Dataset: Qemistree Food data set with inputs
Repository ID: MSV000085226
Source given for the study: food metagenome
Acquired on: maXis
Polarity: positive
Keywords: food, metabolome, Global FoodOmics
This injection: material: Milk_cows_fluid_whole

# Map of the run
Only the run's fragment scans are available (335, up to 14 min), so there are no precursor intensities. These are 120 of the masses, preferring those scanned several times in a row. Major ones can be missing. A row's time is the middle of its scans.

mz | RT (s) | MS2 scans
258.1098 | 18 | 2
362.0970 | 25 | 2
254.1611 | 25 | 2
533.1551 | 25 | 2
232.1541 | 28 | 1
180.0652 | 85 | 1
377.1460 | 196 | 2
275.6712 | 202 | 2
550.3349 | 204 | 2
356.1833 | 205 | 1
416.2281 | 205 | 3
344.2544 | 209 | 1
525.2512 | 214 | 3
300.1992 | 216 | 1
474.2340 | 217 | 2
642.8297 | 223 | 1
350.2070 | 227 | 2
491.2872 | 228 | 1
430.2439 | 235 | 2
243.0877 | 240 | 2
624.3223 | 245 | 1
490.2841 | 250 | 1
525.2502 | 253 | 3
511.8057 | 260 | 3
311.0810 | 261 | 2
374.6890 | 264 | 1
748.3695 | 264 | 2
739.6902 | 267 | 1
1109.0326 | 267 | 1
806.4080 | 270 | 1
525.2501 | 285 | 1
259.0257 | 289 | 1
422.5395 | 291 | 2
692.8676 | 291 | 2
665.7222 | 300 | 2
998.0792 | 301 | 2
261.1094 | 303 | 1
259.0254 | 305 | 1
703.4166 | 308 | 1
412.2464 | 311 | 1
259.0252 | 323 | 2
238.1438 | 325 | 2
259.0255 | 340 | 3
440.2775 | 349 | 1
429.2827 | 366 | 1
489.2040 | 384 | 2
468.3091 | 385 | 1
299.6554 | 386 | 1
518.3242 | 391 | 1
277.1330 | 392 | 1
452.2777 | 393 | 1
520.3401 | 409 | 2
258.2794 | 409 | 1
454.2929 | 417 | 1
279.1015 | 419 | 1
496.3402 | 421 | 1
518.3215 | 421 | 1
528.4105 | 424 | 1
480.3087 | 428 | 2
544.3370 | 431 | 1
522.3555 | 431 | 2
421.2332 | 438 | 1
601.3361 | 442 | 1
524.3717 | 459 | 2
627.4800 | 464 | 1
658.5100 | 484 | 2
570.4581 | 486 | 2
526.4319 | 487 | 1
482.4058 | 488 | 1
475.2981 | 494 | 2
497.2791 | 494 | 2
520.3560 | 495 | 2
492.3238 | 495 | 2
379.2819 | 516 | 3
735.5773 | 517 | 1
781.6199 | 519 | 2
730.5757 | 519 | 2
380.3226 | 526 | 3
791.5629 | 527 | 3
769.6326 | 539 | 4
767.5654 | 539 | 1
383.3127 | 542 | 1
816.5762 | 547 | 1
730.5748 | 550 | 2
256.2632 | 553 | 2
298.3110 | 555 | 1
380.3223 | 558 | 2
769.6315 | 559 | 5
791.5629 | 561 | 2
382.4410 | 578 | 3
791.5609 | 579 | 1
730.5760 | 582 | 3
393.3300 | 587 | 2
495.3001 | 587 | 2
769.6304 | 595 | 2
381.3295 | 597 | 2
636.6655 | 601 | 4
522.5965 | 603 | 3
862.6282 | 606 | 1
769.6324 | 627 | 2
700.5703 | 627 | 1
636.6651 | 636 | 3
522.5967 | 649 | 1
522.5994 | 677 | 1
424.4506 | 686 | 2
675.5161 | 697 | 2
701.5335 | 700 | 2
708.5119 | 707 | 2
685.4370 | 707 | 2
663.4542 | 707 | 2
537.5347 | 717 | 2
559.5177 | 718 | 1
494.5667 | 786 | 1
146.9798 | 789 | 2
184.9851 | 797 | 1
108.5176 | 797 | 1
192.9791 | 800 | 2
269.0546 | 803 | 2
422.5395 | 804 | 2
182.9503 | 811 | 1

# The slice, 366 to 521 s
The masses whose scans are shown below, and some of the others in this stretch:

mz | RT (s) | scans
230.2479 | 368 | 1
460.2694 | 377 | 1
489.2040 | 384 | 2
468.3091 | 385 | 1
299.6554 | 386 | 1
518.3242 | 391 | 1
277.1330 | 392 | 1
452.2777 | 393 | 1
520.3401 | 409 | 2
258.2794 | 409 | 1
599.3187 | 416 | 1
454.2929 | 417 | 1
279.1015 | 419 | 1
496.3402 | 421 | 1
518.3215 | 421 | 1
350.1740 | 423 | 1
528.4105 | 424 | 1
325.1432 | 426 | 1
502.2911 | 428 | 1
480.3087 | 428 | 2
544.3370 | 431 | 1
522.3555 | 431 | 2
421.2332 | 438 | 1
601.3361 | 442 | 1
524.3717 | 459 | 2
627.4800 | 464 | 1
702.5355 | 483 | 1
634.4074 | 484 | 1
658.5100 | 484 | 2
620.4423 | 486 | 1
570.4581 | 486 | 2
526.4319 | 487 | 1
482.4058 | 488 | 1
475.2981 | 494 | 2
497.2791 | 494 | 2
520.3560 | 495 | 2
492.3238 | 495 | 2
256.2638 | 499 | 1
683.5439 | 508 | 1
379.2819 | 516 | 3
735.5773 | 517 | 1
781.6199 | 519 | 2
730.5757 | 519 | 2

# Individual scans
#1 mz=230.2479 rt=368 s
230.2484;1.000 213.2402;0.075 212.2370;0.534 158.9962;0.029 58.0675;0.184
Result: Likely formula C14H31NO ([M+H]+, ion C14H32NO+). Confidence 0.91.
Chance of each structure for C14H31NO [M+H]+: 12-(dimethylamino)dodecan-6-ol, CCCCCC(O)CCCCCCN(C)C (0.10); 1-(undecylamino)propan-2-ol, CCCCCCCCCCCNCC(C)O (0.06); CCCCCCCCC(CN(C)C)C(C)O (in silico) (0.06); something else (0.78)
Peak formulas, by exact mass: m/z 212.2370 C14H30N+ loss of H2O; m/z 230.2484 C14H32NO+ precursor

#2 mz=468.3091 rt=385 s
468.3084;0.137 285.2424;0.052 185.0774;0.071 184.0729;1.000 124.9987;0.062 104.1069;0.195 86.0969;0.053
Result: Lipid: LPC 14:0 (C22H46NO7P, [M+H]+). Branching and the place of the chain on the backbone are not determined.
Peak formulas, by exact mass: m/z 86.0969 C5H12N+; m/z 104.1069 C5H14NO+; m/z 124.9987 C2H6O4P+; m/z 184.0729 C5H15NO4P+; m/z 285.2424 C17H33O3+ loss of C5H14NO4P; m/z 468.3084 C22H47NO7P+ precursor

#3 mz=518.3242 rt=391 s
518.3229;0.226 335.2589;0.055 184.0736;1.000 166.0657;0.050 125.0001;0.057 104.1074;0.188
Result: LPC 18:3, C26H48NO7P, [M+H]+; lysophosphatidylcholine by its class-specific fragments. Double-bond position and branching are not determined.
Peak formulas, by exact mass: m/z 104.1074 C5H14NO+; m/z 125.0001 C2H6O4P+; m/z 166.0657 C12H8N+; m/z 184.0736 C5H15NO4P+; m/z 335.2589 C21H35O3+ loss of C5H14NO4P; m/z 518.3229 C26H49NO7P+ precursor

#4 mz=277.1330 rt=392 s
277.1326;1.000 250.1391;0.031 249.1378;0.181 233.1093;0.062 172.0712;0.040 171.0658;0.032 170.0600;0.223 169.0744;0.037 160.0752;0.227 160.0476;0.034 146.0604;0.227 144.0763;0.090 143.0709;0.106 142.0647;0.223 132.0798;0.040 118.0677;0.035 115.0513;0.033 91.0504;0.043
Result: Composition C18H17N2O+; not identified further. Confidence 1.00.
Peak formulas, by exact mass: m/z 132.0798 C9H10N+ loss of C9H7NO; m/z 142.0647 C10H8N+ loss of C8H9NO; m/z 146.0604 C9H8NO+ loss of C9H9N; m/z 160.0752 C10H10NO+ loss of C8H7N; m/z 170.0600 C11H8NO+ loss of C7H9N; m/z 249.1378 C17H17N2+ loss of CO; m/z 277.1326 C18H17N2O+ precursor

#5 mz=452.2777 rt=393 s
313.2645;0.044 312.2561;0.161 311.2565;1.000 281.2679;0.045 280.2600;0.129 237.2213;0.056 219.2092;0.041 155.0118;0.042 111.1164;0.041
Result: LPE 16:1, C21H42NO7P, [M+H]+; lysophosphatidylethanolamine by its class-specific fragments.
Peak formulas, by exact mass: m/z 111.1164 C8H15+; m/z 219.2092 C16H27+; m/z 237.2213 C16H29O+; m/z 311.2565 C19H35O3+ loss of C2H8NO4P

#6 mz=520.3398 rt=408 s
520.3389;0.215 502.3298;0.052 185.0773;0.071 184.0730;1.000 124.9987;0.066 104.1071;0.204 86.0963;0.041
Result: LPC 18:2, C26H50NO7P, [M+H]+; lysophosphatidylcholine by its class-specific fragments. The chain is known only by its carbons and double bonds.
Peak formulas, by exact mass: m/z 86.0963 C5H12N+; m/z 104.1071 C5H14NO+; m/z 124.9987 C2H6O4P+; m/z 184.0730 C5H15NO4P+; m/z 502.3298 C26H49NO6P+ loss of H2O; m/z 520.3389 C26H51NO7P+ precursor

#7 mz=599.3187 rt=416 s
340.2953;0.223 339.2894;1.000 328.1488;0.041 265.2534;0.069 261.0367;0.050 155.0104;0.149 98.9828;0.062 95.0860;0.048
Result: Likely formula C27H51O12P ([M+H]+, ion C27H52O12P+). Confidence 0.99. Class: Glycerophospholipids.
Peak formulas, by exact mass: m/z 95.0860 C7H11+; m/z 155.0104 C3H8O5P+; m/z 261.0367 C6H14O9P+; m/z 265.2534 C18H33O+; m/z 339.2894 C21H39O3+

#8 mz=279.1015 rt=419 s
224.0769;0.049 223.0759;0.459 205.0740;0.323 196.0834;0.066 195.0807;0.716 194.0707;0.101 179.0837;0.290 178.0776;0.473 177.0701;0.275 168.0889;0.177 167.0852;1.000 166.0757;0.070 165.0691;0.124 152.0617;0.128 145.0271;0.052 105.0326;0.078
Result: Composition C18H15O3+; not identified further. Confidence 1.00.
Chance of each structure for C18H14O3 [M+H]+: 2-ethoxy-3-phenylnaphthalene-1,4-dione, CCOC1=C(c2ccccc2)C(=O)c2ccccc2C1=O (0.29); something else (0.71)
Peak formulas, by exact mass: m/z 105.0326 C7H5O+ loss of C11H10O2; m/z 152.0617 C12H8+•; m/z 165.0691 C13H9+ loss of C5H6O3; m/z 167.0852 C13H11+ loss of C5H4O3; m/z 177.0701 C14H9+ loss of C4H6O3; m/z 178.0776 C14H10+•; m/z 195.0807 C14H11O+ loss of C4H4O2; m/z 223.0759 C15H11O2+ loss of C3H4O

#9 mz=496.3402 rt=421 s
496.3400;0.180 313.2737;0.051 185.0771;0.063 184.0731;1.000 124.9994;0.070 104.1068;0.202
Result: Level 3: LPC 16:0 | C24H50NO7P | [M+H]+.
Peak formulas, by exact mass: m/z 104.1068 C5H14NO+; m/z 124.9994 C2H6O4P+; m/z 184.0731 C5H15NO4P+; m/z 313.2737 C19H37O3+ loss of C5H14NO4P; m/z 496.3400 C24H51NO7P+ precursor

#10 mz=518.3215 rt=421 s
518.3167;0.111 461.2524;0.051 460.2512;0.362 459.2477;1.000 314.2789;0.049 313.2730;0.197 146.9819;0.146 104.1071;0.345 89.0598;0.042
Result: Comes out with scan 9, and together they fit one molecule, C24H50NO7P, as [M+H]+ there and [M+Na]+ here. Lipid LPC 16:0 (C24H50NO7P, [M+Na]+); chains and positions are not fixed. Confidence 0.96.
Peak formulas, by exact mass: m/z 104.1071 C5H14NO+; m/z 146.9819 C2H5NaO4P+; m/z 313.2730 C19H37O3+; m/z 459.2477 C21H41NaO7P+ loss of C3H9N; m/z 518.3167 C24H50NNaO7P+ precursor

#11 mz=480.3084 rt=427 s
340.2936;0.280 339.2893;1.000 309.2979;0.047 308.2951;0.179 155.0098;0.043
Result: Level 3: LPE 18:1 | C23H46NO7P | [M+H]+. Double-bond position and branching are not determined.
Peak formulas, by exact mass: m/z 155.0098 C3H8O5P+; m/z 308.2951 C20H38NO+ loss of C3H9O6P; m/z 339.2893 C21H39O3+ loss of C2H8NO4P

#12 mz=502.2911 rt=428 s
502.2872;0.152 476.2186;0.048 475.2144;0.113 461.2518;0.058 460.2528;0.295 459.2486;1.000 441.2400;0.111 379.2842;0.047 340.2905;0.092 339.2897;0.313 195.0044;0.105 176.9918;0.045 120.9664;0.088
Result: Appears at about the same time as scan 11, and the two masses fit one molecule, C23H46NO7P, as [M+H]+ there and [M+Na]+ here. C23H46NO7P, seen as [M+Na]+: LPE 18:1. The chain is known only by its carbons and double bonds. (lysophosphatidylethanolamine).
Peak formulas, by exact mass: m/z 176.9918 C3H7NaO5P+; m/z 339.2897 C21H39O3+ loss of C2H7NNaO4P; m/z 459.2486 C21H41NaO7P+ loss of C2H5N; m/z 502.2872 C23H46NNaO7P+ precursor

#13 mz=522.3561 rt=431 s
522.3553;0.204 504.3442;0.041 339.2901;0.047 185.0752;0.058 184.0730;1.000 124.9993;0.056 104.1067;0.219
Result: lysophosphatidylcholine; LPC 18:1; C26H52NO7P; [M+H]+. The chain is known only by its carbons and double bonds.
Peak formulas, by exact mass: m/z 104.1067 C5H14NO+; m/z 124.9993 C2H6O4P+; m/z 184.0730 C5H15NO4P+; m/z 339.2901 C21H39O3+ loss of C5H14NO4P; m/z 504.3442 C26H51NO6P+ loss of H2O; m/z 522.3553 C26H53NO7P+ precursor

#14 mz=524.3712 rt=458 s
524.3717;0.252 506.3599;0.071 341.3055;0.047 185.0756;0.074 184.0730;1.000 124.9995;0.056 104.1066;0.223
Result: LPC 18:0, C26H54NO7P, [M+H]+; lysophosphatidylcholine by its class-specific fragments. Branching and the place of the chain on the backbone are not determined.
Peak formulas, by exact mass: m/z 104.1066 C5H14NO+; m/z 124.9995 C2H6O4P+; m/z 184.0730 C5H15NO4P+; m/z 341.3055 C21H41O3+ loss of C5H14NO4P; m/z 506.3599 C26H53NO6P+ loss of H2O; m/z 524.3717 C26H55NO7P+ precursor

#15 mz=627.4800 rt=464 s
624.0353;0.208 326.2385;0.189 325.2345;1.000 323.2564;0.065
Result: Composition C34H68NaO8+; not identified further. Confidence 0.93.
Peak formulas, by exact mass: m/z 325.2345 C17H34NaO4+

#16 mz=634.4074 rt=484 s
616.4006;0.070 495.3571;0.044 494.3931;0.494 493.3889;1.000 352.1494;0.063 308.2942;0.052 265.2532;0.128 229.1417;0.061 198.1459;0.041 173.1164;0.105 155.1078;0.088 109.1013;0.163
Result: Composition C32H61NO9P+; not identified further. Confidence 0.98. Class: Glycerophospholipids.
Peak formulas, by exact mass: m/z 109.1013 C8H13+; m/z 173.1164 C9H17O3+; m/z 265.2532 C18H33O+; m/z 308.2942 C20H38NO+; m/z 493.3889 C30H53O5+ loss of C2H8NO4P; m/z 495.3571 C29H52O4P+ loss of C3H9NO5

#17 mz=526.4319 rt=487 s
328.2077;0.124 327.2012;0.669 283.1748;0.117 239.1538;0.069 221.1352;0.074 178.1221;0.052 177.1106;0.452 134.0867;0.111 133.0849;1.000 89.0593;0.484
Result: Likely formula C27H56O8 ([M+NH4]+, ion C27H60NO8+). Confidence 0.97. Class: Organooxygen compounds.
Chance of each structure for C27H56O8 [M+NH4]+: CCCCCCCCCCCCCOCCOCCOCCOCCOCCOCCOCCO (0.19); CCCCCCCCCCCC(C)OCCOCCOCCOCCOCCOCCOCCO (in silico) (0.10); something else (0.71)
Peak formulas, by exact mass: m/z 178.1221 C11H16NO+; m/z 283.1748 C12H27O7+; m/z 327.2012 C14H31O8+ loss of C13H29N

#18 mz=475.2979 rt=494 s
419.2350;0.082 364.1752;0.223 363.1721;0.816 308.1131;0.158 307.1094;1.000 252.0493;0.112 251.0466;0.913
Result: Likely formula C28H43O4P ([M+H]+, ion C28H44O4P+). Confidence 0.90. Class: Organic phosphoric acids and derivatives.
Peak formulas, by exact mass: m/z 251.0466 C12H12O4P+; m/z 307.1094 C16H20O4P+ loss of C12H24; m/z 363.1721 C20H28O4P+ loss of C8H16; m/z 419.2350 C24H36O4P+ loss of C4H8

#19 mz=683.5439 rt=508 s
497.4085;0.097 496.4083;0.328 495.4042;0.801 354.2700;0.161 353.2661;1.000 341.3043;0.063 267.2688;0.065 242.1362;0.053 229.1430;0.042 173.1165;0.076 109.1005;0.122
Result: Composition C38H76NaO8+; not identified further. Confidence 0.90.
Peak formulas, by exact mass: m/z 109.1005 C8H13+; m/z 173.1165 C9H17O3+; m/z 229.1430 C12H21O4+; m/z 267.2688 C18H35O+; m/z 341.3043 C21H41O3+; m/z 353.2661 C19H38NaO4+

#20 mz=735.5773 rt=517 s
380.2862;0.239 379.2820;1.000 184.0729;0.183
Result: Composition C42H80NaO8+; not identified further. Confidence 0.95. Class: Glycerolipids.

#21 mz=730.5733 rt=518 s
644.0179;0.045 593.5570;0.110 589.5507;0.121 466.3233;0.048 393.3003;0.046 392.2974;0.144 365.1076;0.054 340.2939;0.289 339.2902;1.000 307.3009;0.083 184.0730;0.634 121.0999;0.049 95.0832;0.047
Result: Level 4: C41H81NO7P+.
Peak formulas, by exact mass: m/z 184.0730 C5H15NO4P+; m/z 339.2902 C21H39O3+

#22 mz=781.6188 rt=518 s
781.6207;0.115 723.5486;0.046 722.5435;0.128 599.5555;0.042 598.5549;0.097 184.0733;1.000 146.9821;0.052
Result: Composition C43H87N2NaO6P+; not identified further. Confidence 0.96. Class: Sphingolipids.
Peak formulas, by exact mass: m/z 146.9821 C2H5NaO4P+; m/z 722.5435 C40H78NNaO6P+ loss of C3H9N; m/z 781.6207 C43H87N2NaO6P+ precursor

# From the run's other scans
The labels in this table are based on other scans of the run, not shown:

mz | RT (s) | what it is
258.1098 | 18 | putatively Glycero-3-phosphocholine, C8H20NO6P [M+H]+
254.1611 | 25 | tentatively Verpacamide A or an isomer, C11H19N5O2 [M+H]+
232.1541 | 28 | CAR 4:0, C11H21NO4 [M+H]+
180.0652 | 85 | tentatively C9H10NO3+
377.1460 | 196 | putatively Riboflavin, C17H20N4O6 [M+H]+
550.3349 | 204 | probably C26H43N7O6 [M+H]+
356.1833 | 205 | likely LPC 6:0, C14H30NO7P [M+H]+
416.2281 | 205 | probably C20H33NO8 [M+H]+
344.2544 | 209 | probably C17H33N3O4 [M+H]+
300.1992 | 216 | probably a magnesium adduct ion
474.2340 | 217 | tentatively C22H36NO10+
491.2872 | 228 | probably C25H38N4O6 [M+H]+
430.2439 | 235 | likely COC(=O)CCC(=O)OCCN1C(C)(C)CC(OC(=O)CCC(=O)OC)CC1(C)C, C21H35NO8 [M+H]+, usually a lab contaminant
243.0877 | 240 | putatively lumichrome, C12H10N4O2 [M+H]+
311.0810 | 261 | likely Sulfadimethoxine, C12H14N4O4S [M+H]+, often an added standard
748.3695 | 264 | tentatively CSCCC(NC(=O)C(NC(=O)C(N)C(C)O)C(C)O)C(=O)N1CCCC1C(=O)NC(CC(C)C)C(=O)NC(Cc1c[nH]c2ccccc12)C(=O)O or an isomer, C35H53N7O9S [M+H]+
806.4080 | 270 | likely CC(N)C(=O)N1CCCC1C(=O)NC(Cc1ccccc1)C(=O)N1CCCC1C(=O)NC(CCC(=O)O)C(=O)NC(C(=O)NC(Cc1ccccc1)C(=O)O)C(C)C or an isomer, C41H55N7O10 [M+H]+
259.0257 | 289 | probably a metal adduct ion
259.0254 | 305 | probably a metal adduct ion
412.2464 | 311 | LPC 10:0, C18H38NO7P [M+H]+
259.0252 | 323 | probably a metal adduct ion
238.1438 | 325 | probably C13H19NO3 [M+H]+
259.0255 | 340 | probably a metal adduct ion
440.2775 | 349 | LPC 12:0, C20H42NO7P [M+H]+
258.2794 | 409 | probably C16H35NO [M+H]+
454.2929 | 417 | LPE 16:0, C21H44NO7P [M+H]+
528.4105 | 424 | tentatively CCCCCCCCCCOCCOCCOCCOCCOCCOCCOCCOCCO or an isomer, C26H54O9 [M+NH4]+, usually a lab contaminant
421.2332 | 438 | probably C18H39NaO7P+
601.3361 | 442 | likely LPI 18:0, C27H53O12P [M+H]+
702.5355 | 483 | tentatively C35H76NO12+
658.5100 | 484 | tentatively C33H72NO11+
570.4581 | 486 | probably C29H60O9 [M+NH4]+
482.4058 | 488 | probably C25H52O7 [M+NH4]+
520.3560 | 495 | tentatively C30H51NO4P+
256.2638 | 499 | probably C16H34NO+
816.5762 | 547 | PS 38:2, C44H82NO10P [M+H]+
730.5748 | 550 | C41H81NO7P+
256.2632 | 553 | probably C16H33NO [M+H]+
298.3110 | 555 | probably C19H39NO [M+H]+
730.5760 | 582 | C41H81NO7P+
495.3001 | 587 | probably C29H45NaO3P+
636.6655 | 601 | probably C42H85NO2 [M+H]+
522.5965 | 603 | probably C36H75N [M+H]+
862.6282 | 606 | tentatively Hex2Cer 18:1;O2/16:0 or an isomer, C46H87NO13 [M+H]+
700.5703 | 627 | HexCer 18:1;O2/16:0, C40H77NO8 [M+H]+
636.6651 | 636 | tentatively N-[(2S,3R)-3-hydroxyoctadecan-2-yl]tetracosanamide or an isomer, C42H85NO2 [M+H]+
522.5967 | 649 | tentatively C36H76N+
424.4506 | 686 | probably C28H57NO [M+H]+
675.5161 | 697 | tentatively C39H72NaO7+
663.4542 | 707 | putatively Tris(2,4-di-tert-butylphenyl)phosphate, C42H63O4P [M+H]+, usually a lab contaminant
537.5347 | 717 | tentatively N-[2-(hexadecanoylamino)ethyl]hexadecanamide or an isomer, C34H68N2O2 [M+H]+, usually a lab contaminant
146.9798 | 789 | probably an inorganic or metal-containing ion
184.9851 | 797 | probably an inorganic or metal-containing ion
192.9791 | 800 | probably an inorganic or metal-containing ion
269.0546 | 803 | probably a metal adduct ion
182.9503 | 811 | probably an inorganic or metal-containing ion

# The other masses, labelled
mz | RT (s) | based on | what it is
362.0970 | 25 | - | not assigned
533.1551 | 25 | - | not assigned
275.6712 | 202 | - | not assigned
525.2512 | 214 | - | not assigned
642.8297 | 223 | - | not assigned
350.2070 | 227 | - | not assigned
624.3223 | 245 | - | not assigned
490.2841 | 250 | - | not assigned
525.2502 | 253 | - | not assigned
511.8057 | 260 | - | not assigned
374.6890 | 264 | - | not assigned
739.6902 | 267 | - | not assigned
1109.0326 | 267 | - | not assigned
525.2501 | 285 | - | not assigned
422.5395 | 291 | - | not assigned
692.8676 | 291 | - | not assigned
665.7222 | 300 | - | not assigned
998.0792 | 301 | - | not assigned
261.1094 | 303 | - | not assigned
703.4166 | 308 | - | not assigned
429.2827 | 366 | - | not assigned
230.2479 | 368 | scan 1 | probably C14H31NO [M+H]+
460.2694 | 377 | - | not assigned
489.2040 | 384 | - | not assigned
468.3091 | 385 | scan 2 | LPC 14:0, C22H46NO7P [M+H]+
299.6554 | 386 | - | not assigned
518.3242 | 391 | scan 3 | LPC 18:3, C26H48NO7P [M+H]+
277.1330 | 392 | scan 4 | C18H17N2O+
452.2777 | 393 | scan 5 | LPE 16:1, C21H42NO7P [M+H]+
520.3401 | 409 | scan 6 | LPC 18:2, C26H50NO7P [M+H]+
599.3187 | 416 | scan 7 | probably C27H51O12P [M+H]+
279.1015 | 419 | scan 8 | C18H15O3+
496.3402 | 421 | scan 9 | LPC 16:0, C24H50NO7P [M+H]+
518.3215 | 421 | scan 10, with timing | probably [M+Na]+ of the molecule that gives 496.3402 (LPC 16:0)
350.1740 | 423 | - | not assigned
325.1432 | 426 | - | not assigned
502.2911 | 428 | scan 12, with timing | probably [M+Na]+ of the molecule that gives 480.3087 (LPE 18:1)
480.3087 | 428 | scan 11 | LPE 18:1, C23H46NO7P [M+H]+
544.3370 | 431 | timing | probably [M+Na]+ of the molecule that gives 522.3555 (LPC 18:1)
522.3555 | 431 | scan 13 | LPC 18:1, C26H52NO7P [M+H]+
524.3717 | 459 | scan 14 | LPC 18:0, C26H54NO7P [M+H]+
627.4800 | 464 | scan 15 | C34H68NaO8+
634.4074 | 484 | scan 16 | C32H61NO9P+
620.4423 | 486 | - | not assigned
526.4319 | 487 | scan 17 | probably C27H56O8 [M+NH4]+
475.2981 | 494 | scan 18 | probably C28H43O4P [M+H]+
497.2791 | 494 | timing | probably [M+Na]+ of the molecule that gives 475.2981 (C28H43O4P)
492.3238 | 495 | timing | probably [M+NH4]+ of the molecule that gives 475.2981 (C28H43O4P)
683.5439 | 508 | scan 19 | C38H76NaO8+
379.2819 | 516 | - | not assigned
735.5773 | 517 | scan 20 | C42H80NaO8+
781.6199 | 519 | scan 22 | C43H87N2NaO6P+
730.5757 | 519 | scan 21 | C41H81NO7P+
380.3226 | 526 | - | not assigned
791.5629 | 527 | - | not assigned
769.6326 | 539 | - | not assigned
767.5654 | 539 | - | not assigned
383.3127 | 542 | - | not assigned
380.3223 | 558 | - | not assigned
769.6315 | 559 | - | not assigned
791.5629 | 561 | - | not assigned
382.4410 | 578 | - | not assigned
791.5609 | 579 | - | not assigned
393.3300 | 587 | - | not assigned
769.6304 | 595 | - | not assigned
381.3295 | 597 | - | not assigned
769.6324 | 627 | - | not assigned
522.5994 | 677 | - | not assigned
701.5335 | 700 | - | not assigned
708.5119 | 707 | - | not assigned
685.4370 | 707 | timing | probably [M+Na]+ of the molecule that gives 663.4542 (putatively Tris(2,4-di-tert-butylphenyl)phosphate), usually a lab contaminant
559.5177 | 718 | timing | probably [M+Na]+ of the molecule that gives 537.5347 (tentatively N-[2-(hexadecanoylamino)ethyl]hexadecanamide or an isomer), usually a lab contaminant
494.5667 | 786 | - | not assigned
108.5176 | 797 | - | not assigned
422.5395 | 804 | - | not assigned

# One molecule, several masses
- At 421 s, 2 masses probably come from one molecule, LPC 16:0 (C24H50NO7P): 496.3402 [M+H]+ and 518.3215 [M+Na]+.
- At 428 s, 2 masses probably come from one molecule, LPE 18:1 (C23H46NO7P): 480.3087 [M+H]+ and 502.2911 [M+Na]+.
- At 431 s, 2 masses probably come from one molecule, LPC 18:1 (C26H52NO7P): 522.3555 [M+H]+ and 544.3370 [M+Na]+.
- At 494 s, 3 masses probably come from one molecule, C28H43O4P: 475.2981 [M+H]+, 497.2791 [M+Na]+ and 492.3238 [M+NH4]+.
- At 707 s, 2 masses probably come from one molecule, putatively Tris(2,4-di-tert-butylphenyl)phosphate (C42H63O4P), usually a lab contaminant: 663.4542 [M+H]+ and 685.4370 [M+Na]+.
- At 717 s, 2 masses probably come from one molecule, tentatively N-[2-(hexadecanoylamino)ethyl]hexadecanamide or an isomer (C34H68N2O2), usually a lab contaminant: 537.5347 [M+H]+ and 559.5177 [M+Na]+.